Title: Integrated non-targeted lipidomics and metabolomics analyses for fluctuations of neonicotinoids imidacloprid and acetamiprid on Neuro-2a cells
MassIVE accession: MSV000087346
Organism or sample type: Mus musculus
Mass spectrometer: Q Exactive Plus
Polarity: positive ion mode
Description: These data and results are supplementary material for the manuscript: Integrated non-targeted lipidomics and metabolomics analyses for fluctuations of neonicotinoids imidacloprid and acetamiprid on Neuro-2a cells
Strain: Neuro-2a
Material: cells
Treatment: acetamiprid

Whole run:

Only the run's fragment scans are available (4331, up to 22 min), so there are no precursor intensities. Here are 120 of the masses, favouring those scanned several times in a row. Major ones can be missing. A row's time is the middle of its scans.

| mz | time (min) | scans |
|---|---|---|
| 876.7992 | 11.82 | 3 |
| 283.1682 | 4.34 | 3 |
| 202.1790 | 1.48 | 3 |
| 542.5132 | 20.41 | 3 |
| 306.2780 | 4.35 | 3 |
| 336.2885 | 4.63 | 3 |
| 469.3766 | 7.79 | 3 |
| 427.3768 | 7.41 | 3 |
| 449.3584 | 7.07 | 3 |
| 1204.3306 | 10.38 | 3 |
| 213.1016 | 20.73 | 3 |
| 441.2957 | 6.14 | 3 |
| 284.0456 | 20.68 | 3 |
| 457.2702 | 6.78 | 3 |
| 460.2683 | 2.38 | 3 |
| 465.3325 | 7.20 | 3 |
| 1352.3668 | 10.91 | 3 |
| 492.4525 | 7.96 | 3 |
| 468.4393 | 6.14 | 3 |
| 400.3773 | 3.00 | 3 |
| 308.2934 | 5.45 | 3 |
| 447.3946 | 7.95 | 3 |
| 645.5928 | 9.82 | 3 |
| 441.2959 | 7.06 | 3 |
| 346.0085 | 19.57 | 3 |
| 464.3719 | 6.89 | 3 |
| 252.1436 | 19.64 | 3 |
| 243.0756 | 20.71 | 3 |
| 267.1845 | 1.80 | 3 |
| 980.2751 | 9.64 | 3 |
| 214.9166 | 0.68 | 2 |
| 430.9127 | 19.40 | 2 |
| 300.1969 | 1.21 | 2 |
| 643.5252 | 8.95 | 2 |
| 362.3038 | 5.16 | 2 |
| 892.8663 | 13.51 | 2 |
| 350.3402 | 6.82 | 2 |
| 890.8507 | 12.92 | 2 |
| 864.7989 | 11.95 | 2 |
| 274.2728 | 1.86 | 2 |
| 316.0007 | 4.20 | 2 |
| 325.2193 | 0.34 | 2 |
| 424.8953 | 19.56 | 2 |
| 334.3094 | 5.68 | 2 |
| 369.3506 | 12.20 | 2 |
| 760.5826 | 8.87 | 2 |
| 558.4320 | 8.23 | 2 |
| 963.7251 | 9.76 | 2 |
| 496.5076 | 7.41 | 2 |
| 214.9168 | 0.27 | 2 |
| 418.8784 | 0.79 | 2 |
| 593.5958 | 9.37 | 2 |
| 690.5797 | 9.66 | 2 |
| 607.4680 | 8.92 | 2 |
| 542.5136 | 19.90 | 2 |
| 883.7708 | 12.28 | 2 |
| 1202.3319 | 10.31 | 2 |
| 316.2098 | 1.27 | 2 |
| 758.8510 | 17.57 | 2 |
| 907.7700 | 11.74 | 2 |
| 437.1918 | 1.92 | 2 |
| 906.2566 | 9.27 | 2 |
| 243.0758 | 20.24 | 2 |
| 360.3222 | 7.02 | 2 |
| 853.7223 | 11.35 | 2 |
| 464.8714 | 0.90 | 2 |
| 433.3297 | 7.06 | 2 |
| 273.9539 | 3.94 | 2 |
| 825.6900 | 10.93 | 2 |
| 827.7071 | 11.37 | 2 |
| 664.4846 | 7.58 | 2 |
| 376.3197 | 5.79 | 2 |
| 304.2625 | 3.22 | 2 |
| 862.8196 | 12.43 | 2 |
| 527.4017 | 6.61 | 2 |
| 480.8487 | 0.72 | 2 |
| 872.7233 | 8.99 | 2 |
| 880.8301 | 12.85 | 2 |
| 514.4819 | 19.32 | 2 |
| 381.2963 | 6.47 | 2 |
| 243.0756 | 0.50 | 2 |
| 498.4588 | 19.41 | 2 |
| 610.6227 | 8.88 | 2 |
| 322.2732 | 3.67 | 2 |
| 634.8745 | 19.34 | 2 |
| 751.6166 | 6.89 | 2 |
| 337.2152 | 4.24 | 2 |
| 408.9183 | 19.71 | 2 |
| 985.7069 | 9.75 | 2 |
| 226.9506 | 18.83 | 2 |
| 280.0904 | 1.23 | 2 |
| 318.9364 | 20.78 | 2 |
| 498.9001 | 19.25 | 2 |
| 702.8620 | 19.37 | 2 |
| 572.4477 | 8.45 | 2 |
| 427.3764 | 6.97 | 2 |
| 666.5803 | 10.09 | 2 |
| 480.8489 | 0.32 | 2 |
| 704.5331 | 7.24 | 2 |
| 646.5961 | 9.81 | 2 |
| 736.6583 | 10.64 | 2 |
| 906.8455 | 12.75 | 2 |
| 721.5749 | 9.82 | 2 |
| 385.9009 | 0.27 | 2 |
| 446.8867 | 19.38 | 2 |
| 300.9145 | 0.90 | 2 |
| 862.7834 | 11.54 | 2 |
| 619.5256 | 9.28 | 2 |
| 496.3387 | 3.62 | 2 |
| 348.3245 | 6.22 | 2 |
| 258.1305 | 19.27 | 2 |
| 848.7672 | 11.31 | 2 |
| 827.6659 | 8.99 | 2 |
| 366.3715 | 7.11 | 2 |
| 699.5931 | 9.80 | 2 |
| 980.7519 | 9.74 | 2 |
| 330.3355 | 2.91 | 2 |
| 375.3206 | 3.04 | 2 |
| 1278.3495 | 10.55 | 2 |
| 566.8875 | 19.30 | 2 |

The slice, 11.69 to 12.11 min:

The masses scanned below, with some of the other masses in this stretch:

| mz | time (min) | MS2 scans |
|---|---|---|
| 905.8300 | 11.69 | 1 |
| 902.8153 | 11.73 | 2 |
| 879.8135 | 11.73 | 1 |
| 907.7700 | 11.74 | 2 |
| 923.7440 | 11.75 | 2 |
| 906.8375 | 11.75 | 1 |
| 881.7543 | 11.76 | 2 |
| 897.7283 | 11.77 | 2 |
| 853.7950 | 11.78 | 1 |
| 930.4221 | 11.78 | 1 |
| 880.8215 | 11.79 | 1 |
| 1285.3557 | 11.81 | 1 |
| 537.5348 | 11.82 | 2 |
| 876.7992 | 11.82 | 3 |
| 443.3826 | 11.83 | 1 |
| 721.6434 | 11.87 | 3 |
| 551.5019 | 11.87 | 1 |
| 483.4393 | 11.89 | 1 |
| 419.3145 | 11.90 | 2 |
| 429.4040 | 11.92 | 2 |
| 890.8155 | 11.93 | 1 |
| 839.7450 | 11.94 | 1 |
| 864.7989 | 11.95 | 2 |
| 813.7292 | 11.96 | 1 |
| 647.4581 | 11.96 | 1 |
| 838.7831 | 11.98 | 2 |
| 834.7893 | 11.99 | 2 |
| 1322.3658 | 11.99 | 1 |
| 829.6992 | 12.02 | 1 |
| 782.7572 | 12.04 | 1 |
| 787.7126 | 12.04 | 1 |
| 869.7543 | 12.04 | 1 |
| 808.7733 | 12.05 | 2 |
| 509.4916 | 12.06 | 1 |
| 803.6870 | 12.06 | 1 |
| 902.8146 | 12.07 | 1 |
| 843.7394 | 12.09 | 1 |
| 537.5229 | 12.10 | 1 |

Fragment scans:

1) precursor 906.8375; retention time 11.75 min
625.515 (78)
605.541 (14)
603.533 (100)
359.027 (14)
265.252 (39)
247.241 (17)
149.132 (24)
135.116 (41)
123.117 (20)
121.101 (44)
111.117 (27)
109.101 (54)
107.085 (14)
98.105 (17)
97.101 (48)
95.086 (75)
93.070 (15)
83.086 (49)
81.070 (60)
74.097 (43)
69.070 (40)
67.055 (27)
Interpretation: By mass alone: 149.132 C11H17+, 135.116 C10H15+, 111.117 C8H15+, 109.101 C8H13+, 107.085 C8H11+, 97.101 C7H13+, 95.086 C7H11+, 93.070 C7H9+, 83.086 C6H11+, 81.070 C6H9+, 74.097 C4H12N+, 69.070 C5H9+, 67.055 C5H7+.

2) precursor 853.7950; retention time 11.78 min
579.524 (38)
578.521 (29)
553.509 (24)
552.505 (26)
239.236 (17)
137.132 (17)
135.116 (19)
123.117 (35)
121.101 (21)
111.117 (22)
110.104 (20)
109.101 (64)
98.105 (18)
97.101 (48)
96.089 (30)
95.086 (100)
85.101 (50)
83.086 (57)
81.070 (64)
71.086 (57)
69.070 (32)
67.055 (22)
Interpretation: Tentative composition C52H105N2O6+. Another ion of the same compound would help confirm this.
Assigned peaks: 67.055 C5H7+ | 69.070 C5H9+ | 71.086 C5H11+ | 81.070 C6H9+ | 83.086 C6H11+ | 85.101 C6H13+ | 95.086 C7H11+ | 97.101 C7H13+ | 109.101 C8H13+ | 111.117 C8H15+ | 135.116 C10H15+ | 137.132 C10H17+ | 239.236 C16H31O+

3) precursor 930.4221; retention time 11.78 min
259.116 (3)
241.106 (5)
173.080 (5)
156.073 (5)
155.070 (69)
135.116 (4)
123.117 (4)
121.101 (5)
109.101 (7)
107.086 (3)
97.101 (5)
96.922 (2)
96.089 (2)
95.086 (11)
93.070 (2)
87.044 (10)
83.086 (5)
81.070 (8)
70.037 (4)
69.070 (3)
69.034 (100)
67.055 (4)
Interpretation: By mass alone: 109.101 C8H13+, 97.101 C7H13+, 95.086 C7H11+, 87.044 C4H7O2+, 83.086 C6H11+, 81.070 C6H9+, 69.034 C4H5O+.

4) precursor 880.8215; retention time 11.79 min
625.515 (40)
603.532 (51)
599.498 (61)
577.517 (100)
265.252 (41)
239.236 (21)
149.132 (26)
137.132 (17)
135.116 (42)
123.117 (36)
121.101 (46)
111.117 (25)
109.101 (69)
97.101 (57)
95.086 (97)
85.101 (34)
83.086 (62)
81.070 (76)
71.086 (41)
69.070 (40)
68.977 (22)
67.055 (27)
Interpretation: Tentative composition C55H108NO6+.

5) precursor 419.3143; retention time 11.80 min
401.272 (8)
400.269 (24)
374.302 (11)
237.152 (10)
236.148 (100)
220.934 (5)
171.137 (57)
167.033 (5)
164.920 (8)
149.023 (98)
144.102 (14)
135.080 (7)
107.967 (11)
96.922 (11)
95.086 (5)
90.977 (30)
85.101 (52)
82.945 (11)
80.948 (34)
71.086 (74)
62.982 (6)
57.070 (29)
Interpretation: By mass alone: 144.102 C7H14NO2+, 95.086 C7H11+, 85.101 C6H13+, 71.086 C5H11+, 57.070 C4H9+.

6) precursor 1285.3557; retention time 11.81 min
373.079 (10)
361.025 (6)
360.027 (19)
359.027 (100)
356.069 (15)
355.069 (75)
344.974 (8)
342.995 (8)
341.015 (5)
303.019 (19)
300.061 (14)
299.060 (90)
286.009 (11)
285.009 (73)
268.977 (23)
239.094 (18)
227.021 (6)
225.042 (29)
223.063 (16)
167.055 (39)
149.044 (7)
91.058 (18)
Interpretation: Reads as siloxane background ion.

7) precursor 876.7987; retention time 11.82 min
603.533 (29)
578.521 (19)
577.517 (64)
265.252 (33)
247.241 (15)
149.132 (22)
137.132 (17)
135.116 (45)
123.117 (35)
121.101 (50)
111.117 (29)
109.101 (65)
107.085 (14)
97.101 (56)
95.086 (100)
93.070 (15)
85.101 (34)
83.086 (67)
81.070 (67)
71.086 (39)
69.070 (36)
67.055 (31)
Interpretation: triacylglycerol; TG 52:2; C55H102O6; [M+NH4]+.
Assigned peaks: 67.055 C5H7+ | 69.070 C5H9+ | 71.086 C5H11+ | 81.070 C6H9+ | 83.086 C6H11+ | 85.101 C6H13+ | 93.070 C7H9+ | 95.086 C7H11+ | 97.101 C7H13+ | 107.085 C8H11+ | 109.101 C8H13+ | 111.117 C8H15+ | 135.116 C10H15+ | 137.132 C10H17+ | 149.132 C11H17+ | 247.241 C18H31+ | 265.252 C18H33O+ | 577.517 C37H69O4+ | 603.533 C39H71O4+

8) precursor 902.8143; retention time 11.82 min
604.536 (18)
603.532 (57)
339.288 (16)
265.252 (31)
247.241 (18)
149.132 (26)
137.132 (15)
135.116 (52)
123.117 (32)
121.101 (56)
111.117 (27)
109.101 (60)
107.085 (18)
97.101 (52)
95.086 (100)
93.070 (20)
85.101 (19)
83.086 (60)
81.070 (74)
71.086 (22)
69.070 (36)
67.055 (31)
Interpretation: triacylglycerol; TG 54:3; C57H104O6; [M+NH4]+.
Assigned peaks: 67.055 C5H7+ | 69.070 C5H9+ | 71.086 C5H11+ | 81.070 C6H9+ | 83.086 C6H11+ | 85.101 C6H13+ | 93.070 C7H9+ | 95.086 C7H11+ | 97.101 C7H13+ | 107.085 C8H11+ | 109.101 C8H13+ | 111.117 C8H15+ | 135.116 C10H15+ | 137.132 C10H17+ | 149.132 C11H17+ | 247.241 C18H31+ | 265.252 C18H33O+ | 339.288 C21H39O3+ | 603.532 C39H71O4+

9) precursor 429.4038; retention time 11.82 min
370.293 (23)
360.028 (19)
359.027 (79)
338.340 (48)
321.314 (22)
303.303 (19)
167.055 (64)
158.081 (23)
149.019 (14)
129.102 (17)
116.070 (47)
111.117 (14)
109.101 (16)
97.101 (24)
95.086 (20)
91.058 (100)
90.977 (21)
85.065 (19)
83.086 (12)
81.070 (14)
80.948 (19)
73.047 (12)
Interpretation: By mass alone: 158.081 C7H12NO3+, 129.102 C6H13N2O+, 116.070 C5H10NO2+, 111.117 C8H15+, 109.101 C8H13+, 97.101 C7H13+, 95.086 C7H11+, 85.065 C5H9O+, 83.086 C6H11+, 81.070 C6H9+.

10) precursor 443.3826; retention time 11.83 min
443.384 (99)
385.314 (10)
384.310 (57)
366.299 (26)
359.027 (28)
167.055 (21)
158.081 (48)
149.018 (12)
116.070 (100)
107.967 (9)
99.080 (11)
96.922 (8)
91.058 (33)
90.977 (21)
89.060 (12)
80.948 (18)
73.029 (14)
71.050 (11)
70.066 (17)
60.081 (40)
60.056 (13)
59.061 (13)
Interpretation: Precursor loses C3H9N to 384.310. By mass alone: 116.070 C5H10NO2+, 99.080 C6H11O+, 89.060 C4H9O2+, 73.029 C3H5O2+, 71.050 C4H7O+, 70.066 C4H8N+, 60.081 C3H10N+, 59.061 C2H7N2+. Commonly read as 70.066 (proline immonium), though other structures fit. Tentative formulas, best first: C25H51N2O4+, score 0.49.

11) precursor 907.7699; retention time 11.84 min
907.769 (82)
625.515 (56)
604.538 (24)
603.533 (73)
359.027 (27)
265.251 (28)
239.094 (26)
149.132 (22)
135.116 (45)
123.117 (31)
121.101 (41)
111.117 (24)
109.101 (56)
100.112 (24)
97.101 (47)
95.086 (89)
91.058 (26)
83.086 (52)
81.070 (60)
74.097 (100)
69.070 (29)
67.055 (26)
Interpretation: Elutes with scan 8, and together they fit one molecule, C57H104O6, as [M+NH4]+ there and [M+Na]+ here. So this ion is probably C57H104NaO6+.
Assigned peaks: 67.055 C5H7+ | 69.070 C5H9+ | 81.070 C6H9+ | 83.086 C6H11+ | 95.086 C7H11+ | 97.101 C7H13+ | 109.101 C8H13+ | 111.117 C8H15+ | 135.116 C10H15+ | 149.132 C11H17+ | 265.251 C18H33O+ | 625.515 C39H70NaO4+ | 907.769 C57H104NaO6+ precursor

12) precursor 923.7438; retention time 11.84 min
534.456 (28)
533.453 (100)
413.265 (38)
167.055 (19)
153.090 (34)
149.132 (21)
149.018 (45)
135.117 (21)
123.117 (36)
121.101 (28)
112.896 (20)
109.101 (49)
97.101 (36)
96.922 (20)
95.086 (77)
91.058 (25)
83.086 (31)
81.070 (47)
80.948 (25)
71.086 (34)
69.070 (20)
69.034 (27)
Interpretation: Comes out with scan 8, and the two masses fit one molecule, C57H104O6, as [M+NH4]+ there and [M+K]+ here. So this ion is probably C57H104KO6+.
Assigned peaks: 69.034 C4H5O+ | 69.070 C5H9+ | 71.086 C5H11+ | 81.070 C6H9+ | 83.086 C6H11+ | 95.086 C7H11+ | 97.101 C7H13+ | 109.101 C8H13+ | 135.117 C10H15+ | 149.132 C11H17+ | 153.090 C9H13O2+ | 167.055 C5H11O6+ | 413.265 C21H42KO5+

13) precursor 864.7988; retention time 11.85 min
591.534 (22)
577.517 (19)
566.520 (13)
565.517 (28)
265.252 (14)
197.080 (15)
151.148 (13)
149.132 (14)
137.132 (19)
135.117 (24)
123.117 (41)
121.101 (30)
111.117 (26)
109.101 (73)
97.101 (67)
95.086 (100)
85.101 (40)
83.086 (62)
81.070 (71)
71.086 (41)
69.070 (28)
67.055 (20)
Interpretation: Level 3: TG 51:1 | C54H102O6 | [M+NH4]+. Only the total of carbons and double bonds is known.
Assigned peaks: 67.055 C5H7+ | 69.070 C5H9+ | 71.086 C5H11+ | 81.070 C6H9+ | 83.086 C6H11+ | 85.101 C6H13+ | 95.086 C7H11+ | 97.101 C7H13+ | 109.101 C8H13+ | 111.117 C8H15+ | 135.117 C10H15+ | 137.132 C10H17+ | 149.132 C11H17+ | 151.148 C11H19+ | 197.080 C10H13O4+ | 265.252 C18H33O+ | 565.517 C36H69O4+ | 577.517 C37H69O4+ | 591.534 C38H71O4+

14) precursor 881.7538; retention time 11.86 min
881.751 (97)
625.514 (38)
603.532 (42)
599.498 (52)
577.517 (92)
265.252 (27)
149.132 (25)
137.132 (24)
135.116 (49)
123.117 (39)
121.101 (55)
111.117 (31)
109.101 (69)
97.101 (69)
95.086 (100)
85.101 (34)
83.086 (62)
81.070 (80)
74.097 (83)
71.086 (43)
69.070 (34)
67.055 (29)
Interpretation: Elutes with scan 7, and the two masses fit one molecule, C55H102O6, as [M+NH4]+ there and [M+Na]+ here. Without that clue: By mass alone: 149.132 C11H17+, 137.132 C10H17+, 135.116 C10H15+, 111.117 C8H15+, 109.101 C8H13+, 97.101 C7H13+, 95.086 C7H11+, 85.101 C6H13+, 83.086 C6H11+, 81.070 C6H9+, 74.097 C4H12N+, 71.086 C5H11+, 69.070 C5H9+, 67.055 C5H7+.

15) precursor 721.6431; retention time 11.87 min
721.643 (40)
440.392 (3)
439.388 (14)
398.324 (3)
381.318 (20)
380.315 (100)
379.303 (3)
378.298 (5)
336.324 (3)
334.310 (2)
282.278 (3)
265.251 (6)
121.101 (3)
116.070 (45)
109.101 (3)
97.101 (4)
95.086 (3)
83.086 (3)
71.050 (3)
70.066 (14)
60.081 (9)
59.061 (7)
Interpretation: Tentative formulas, best first: C44H85N2O5+, score 0.77. Under C44H85N2O5+: assigned ions: 439.388 C26H51N2O3+, 380.315 C23H42NO3+, 265.251 C18H33O+, 116.070 C5H10NO2+, 70.066 C4H8N+, 60.081 C3H10N+, 59.061 C2H7N2+.

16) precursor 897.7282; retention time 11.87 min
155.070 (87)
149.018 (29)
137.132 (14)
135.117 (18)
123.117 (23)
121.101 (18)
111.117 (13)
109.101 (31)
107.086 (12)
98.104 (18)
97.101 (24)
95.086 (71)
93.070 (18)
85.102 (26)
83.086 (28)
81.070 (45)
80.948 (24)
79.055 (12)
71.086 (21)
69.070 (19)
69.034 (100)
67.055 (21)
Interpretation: Appears at about the same time as scan 7, and together they fit one molecule, C55H102O6, as [M+NH4]+ there and [M+K]+ here. That would make the ion C55H102KO6+.
Assigned peaks: 67.055 C5H7+ | 69.034 C4H5O+ | 69.070 C5H9+ | 71.086 C5H11+ | 79.055 C6H7+ | 81.070 C6H9+ | 83.086 C6H11+ | 85.102 C6H13+ | 93.070 C7H9+ | 95.086 C7H11+ | 97.101 C7H13+ | 107.086 C8H11+ | 109.101 C8H13+ | 111.117 C8H15+ | 135.117 C10H15+ | 137.132 C10H17+ | 155.070 C8H11O3+

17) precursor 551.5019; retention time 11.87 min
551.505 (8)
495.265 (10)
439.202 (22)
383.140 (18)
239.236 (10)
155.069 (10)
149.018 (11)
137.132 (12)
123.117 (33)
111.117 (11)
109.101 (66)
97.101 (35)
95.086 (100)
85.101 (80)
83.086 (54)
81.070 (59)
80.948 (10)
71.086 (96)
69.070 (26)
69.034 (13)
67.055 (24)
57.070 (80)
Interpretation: Composition C35H67O4+; not identified further. Likely class: Glycerolipids.
Assigned peaks: 57.070 C4H9+ | 67.055 C5H7+ | 69.034 C4H5O+ | 69.070 C5H9+ | 71.086 C5H11+ | 81.070 C6H9+ | 83.086 C6H11+ | 85.101 C6H13+ | 95.086 C7H11+ | 97.101 C7H13+ | 109.101 C8H13+ | 111.117 C8H15+ | 137.132 C10H17+ | 155.069 C8H11O3+ | 239.236 C16H31O+ | 551.505 C35H67O4+ precursor

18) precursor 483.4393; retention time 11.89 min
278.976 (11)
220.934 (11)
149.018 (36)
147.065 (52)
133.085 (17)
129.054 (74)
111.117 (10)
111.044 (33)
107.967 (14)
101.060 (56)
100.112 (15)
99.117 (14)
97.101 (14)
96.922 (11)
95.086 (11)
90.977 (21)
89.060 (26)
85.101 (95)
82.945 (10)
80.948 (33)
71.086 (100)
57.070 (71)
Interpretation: Likely formula C30H58O4 ([M+H]+, ion C30H59O4+). Likely class: Fatty Acyls.
Candidates for C30H58O4 [M+H]+, with the chance of each: bis(10-methylundecyl) hexanedioate, CC(C)CCCCCCCCCOC(=O)CCCCC(=O)OCCCCCCCCCC(C)C (18%) | didodecyl hexanedioate, CCCCCCCCCCCCOC(=O)CCCCC(=O)OCCCCCCCCCCCC (11%) | none of these (71%)
Assigned peaks: 57.070 C4H9+ | 71.086 C5H11+ | 85.101 C6H13+ | 95.086 C7H11+ | 97.101 C7H13+ | 99.117 C7H15+ | 101.060 C5H9O2+ | 111.044 C6H7O2+ | 111.117 C8H15+ | 129.054 C6H9O3+ | 147.065 C6H11O4+

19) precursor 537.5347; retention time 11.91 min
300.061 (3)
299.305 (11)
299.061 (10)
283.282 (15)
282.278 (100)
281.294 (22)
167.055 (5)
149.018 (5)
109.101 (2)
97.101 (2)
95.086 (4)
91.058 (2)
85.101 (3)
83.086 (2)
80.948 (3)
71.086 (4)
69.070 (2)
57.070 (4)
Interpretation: [M+H]+ of C34H68N2O2; a weak lead is N-[2-(hexadecanoylamino)ethyl]hexadecanamide, CCCCCCCCCCCCCCCC(=O)NCCNC(=O)CCCCCCCCCCCCCCC or something close to it. Likely class: Fatty Acyls.
Assigned peaks: 71.086 C5H11+ | 281.294 C18H37N2+ | 282.278 C18H36NO+ | 299.305 C18H39N2O+

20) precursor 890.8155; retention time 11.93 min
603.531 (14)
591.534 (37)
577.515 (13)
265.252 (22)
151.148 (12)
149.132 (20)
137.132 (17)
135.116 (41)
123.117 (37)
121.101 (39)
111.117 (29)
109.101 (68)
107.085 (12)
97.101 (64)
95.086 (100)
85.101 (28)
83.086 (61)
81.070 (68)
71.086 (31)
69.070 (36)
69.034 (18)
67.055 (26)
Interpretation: Composition C56H108NO6+; not identified further. Likely class: Glycerolipids.
Assigned peaks: 67.055 C5H7+ | 69.034 C4H5O+ | 69.070 C5H9+ | 71.086 C5H11+ | 81.070 C6H9+ | 83.086 C6H11+ | 85.101 C6H13+ | 95.086 C7H11+ | 97.101 C7H13+ | 107.085 C8H11+ | 109.101 C8H13+ | 111.117 C8H15+ | 135.116 C10H15+ | 137.132 C10H17+ | 149.132 C11H17+ | 151.148 C11H19+ | 265.252 C18H33O+ | 591.534 C38H71O4+

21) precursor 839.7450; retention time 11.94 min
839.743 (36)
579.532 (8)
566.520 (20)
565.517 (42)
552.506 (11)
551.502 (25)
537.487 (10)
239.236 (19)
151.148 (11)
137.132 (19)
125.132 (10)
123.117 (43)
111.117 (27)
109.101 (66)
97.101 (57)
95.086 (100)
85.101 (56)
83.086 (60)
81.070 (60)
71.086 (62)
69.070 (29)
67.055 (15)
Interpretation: Tentative composition C53H100NaO5+.
Assigned peaks: 67.055 C5H7+ | 69.070 C5H9+ | 71.086 C5H11+ | 81.070 C6H9+ | 83.086 C6H11+ | 85.101 C6H13+ | 95.086 C7H11+ | 97.101 C7H13+ | 109.101 C8H13+ | 111.117 C8H15+ | 125.132 C9H17+ | 137.132 C10H17+ | 151.148 C11H19+ | 239.236 C16H31O+ | 579.532 C35H72NaO4+ | 839.743 C53H100NaO5+ precursor

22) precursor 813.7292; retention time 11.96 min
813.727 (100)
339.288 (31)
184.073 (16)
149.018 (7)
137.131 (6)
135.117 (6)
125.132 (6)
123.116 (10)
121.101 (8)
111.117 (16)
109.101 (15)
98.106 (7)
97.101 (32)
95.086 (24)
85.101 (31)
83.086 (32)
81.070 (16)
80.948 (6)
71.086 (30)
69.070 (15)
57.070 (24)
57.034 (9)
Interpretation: By mass alone: 135.117 C10H15+, 125.132 C9H17+, 111.117 C8H15+, 109.101 C8H13+, 97.101 C7H13+, 95.086 C7H11+, 85.101 C6H13+, 83.086 C6H11+, 81.070 C6H9+, 71.086 C5H11+, 69.070 C5H9+, 57.070 C4H9+, 57.034 C3H5O+.

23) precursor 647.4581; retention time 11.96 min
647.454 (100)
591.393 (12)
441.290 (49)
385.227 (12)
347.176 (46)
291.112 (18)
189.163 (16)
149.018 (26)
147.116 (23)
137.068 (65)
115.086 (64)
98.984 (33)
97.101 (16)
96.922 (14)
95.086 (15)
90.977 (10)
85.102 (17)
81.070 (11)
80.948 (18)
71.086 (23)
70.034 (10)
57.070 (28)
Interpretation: By mass alone: 147.116 C11H15+, 115.086 C5H11N2O+, 97.101 C7H13+, 95.086 C7H11+, 85.102 C6H13+, 81.070 C6H9+, 71.086 C5H11+, 57.070 C4H9+.

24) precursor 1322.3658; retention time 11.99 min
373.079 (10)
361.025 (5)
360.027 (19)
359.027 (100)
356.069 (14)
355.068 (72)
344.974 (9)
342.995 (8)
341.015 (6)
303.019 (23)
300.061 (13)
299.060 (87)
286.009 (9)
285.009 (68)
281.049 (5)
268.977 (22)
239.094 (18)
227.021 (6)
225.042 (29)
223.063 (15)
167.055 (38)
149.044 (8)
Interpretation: Reads as siloxane background ion.

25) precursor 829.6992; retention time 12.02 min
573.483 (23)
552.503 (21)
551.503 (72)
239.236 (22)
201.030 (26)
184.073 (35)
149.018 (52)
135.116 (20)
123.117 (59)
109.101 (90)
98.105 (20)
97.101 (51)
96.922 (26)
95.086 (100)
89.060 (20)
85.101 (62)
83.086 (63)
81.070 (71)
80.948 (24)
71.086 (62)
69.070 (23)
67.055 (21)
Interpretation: By mass alone: 135.116 C10H15+, 109.101 C8H13+, 97.101 C7H13+, 95.086 C7H11+, 89.060 C4H9O2+, 85.101 C6H13+, 83.086 C6H11+, 81.070 C6H9+, 71.086 C5H11+, 69.070 C5H9+, 67.055 C5H7+. Commonly read as 89.060 (polyethylene glycol unit), though other structures fit.

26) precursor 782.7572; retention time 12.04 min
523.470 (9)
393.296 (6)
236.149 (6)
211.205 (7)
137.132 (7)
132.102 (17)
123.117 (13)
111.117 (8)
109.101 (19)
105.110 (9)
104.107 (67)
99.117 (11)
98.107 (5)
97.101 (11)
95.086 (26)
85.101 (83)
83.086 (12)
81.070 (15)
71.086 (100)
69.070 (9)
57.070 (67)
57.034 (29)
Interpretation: Composition C49H100NO5+; not identified further. Likely class: Glycerolipids.
Assigned peaks: 57.034 C3H5O+ | 57.070 C4H9+ | 69.070 C5H9+ | 71.086 C5H11+ | 81.070 C6H9+ | 83.086 C6H11+ | 85.101 C6H13+ | 95.086 C7H11+ | 97.101 C7H13+ | 99.117 C7H15+ | 109.101 C8H13+ | 111.117 C8H15+ | 137.132 C10H17+ | 211.205 C14H27O+ | 236.149 C10H22NO5+

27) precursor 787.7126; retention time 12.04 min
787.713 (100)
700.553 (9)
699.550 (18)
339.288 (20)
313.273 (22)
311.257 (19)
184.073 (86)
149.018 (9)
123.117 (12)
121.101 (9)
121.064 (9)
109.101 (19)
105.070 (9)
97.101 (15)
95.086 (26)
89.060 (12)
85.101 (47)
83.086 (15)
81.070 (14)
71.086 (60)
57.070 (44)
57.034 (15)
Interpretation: By mass alone: 109.101 C8H13+, 105.070 C8H9+, 97.101 C7H13+, 95.086 C7H11+, 89.060 C4H9O2+, 85.101 C6H13+, 83.086 C6H11+, 81.070 C6H9+, 71.086 C5H11+, 57.070 C4H9+, 57.034 C3H5O+.

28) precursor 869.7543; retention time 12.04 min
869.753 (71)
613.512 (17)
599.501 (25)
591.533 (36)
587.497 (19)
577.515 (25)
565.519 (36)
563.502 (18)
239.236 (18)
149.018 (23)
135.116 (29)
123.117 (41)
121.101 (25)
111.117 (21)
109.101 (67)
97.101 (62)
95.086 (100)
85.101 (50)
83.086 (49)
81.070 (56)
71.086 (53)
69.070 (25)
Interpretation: Tentative composition C54H102NaO6+.
Assigned peaks: 69.070 C5H9+ | 71.086 C5H11+ | 81.070 C6H9+ | 83.086 C6H11+ | 85.101 C6H13+ | 95.086 C7H11+ | 97.101 C7H13+ | 109.101 C8H13+ | 111.117 C8H15+ | 135.116 C10H15+ | 239.236 C16H31O+ | 565.519 C36H69O4+ | 577.515 C35H70NaO4+ | 599.501 C37H68NaO4+ | 869.753 C54H102NaO6+ precursor

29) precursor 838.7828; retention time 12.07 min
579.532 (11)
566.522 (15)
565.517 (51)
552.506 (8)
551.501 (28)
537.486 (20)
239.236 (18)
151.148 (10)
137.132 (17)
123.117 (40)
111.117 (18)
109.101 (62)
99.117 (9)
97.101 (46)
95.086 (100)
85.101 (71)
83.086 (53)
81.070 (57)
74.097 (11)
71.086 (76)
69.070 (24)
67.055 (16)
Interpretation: Composition C52H104NO6+; not identified further. Likely class: Glycerolipids.
Assigned peaks: 67.055 C5H7+ | 69.070 C5H9+ | 71.086 C5H11+ | 81.070 C6H9+ | 83.086 C6H11+ | 85.101 C6H13+ | 95.086 C7H11+ | 97.101 C7H13+ | 99.117 C7H15+ | 109.101 C8H13+ | 111.117 C8H15+ | 137.132 C10H17+ | 151.148 C11H19+ | 239.236 C16H31O+ | 537.486 C34H65O4+ | 551.501 C35H67O4+ | 565.517 C36H69O4+ | 579.532 C37H71O4+

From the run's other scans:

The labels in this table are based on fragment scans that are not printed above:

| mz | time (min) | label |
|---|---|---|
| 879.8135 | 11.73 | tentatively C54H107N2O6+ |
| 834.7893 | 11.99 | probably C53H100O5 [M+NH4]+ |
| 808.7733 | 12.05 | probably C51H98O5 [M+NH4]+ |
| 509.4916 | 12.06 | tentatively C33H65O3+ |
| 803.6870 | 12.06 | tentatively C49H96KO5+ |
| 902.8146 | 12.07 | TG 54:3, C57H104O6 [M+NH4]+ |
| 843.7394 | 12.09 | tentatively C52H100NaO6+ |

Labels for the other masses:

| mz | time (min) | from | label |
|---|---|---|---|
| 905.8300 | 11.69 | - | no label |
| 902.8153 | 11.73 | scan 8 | TG 54:3, C57H104O6 [M+NH4]+ |
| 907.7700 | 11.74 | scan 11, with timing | probably [M+Na]+ of the molecule that gives 902.8153 (TG 54:3) |
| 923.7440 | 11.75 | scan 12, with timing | probably [M+K]+ of the molecule that gives 902.8153 (TG 54:3) |
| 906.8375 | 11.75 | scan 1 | no label |
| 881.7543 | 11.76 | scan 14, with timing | probably [M+Na]+ of the molecule that gives 876.7992 (TG 52:2) |
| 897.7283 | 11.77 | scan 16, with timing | probably [M+K]+ of the molecule that gives 876.7992 (TG 52:2) |
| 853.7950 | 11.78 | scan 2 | tentatively C52H105N2O6+ |
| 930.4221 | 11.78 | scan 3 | no label |
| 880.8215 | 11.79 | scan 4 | perhaps an isotope peak of C55H108NO6+ |
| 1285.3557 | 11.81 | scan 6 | probably a siloxane background ion |
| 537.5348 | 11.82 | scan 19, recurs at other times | tentatively N-[2-(hexadecanoylamino)ethyl]hexadecanamide or an isomer, C34H68N2O2 [M+H]+, usually a lab contaminant (perhaps background, or a peak's tail) |
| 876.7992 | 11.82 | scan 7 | TG 52:2, C55H102O6 [M+NH4]+ |
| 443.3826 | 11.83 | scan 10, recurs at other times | no label (perhaps background, or a peak's tail) |
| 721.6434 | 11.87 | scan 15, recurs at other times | no label (perhaps background, or a peak's tail) |
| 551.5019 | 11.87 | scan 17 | C35H67O4+ |
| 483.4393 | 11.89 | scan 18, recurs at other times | probably C30H58O4 [M+H]+ (perhaps background, or a peak's tail) |
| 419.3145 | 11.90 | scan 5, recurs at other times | no label (perhaps background, or a peak's tail) |
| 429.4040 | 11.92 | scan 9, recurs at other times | no label (perhaps background, or a peak's tail) |
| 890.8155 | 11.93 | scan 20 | C56H108NO6+ |
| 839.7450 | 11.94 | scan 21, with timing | probably [M+Na]+ of the molecule that gives 834.7893 (C53H100O5) |
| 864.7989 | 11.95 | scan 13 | TG 51:1, C54H102O6 [M+NH4]+ |
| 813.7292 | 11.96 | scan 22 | no label |
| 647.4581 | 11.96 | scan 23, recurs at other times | no label (perhaps background, or a peak's tail) |
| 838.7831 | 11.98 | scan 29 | C52H104NO6+ |
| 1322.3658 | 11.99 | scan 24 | probably a siloxane background ion |
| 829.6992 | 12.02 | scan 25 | no label |
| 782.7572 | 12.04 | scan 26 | C49H100NO5+ |
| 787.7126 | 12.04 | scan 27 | no label |
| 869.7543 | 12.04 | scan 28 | tentatively C54H102NaO6+ |
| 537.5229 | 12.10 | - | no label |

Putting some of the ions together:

- At 11.73 min, 3 masses probably come from one molecule, TG 54:3 (C57H104O6): 902.8153 [M+NH4]+, 907.7700 [M+Na]+ and 923.7440 [M+K]+.
- At 11.82 min, 3 masses probably come from one molecule, TG 52:2 (C55H102O6): 876.7992 [M+NH4]+, 881.7543 [M+Na]+ and 897.7283 [M+K]+.
- At 11.99 min, 2 masses probably come from one molecule, C53H100O5: 834.7893 [M+NH4]+ and 839.7450 [M+Na]+.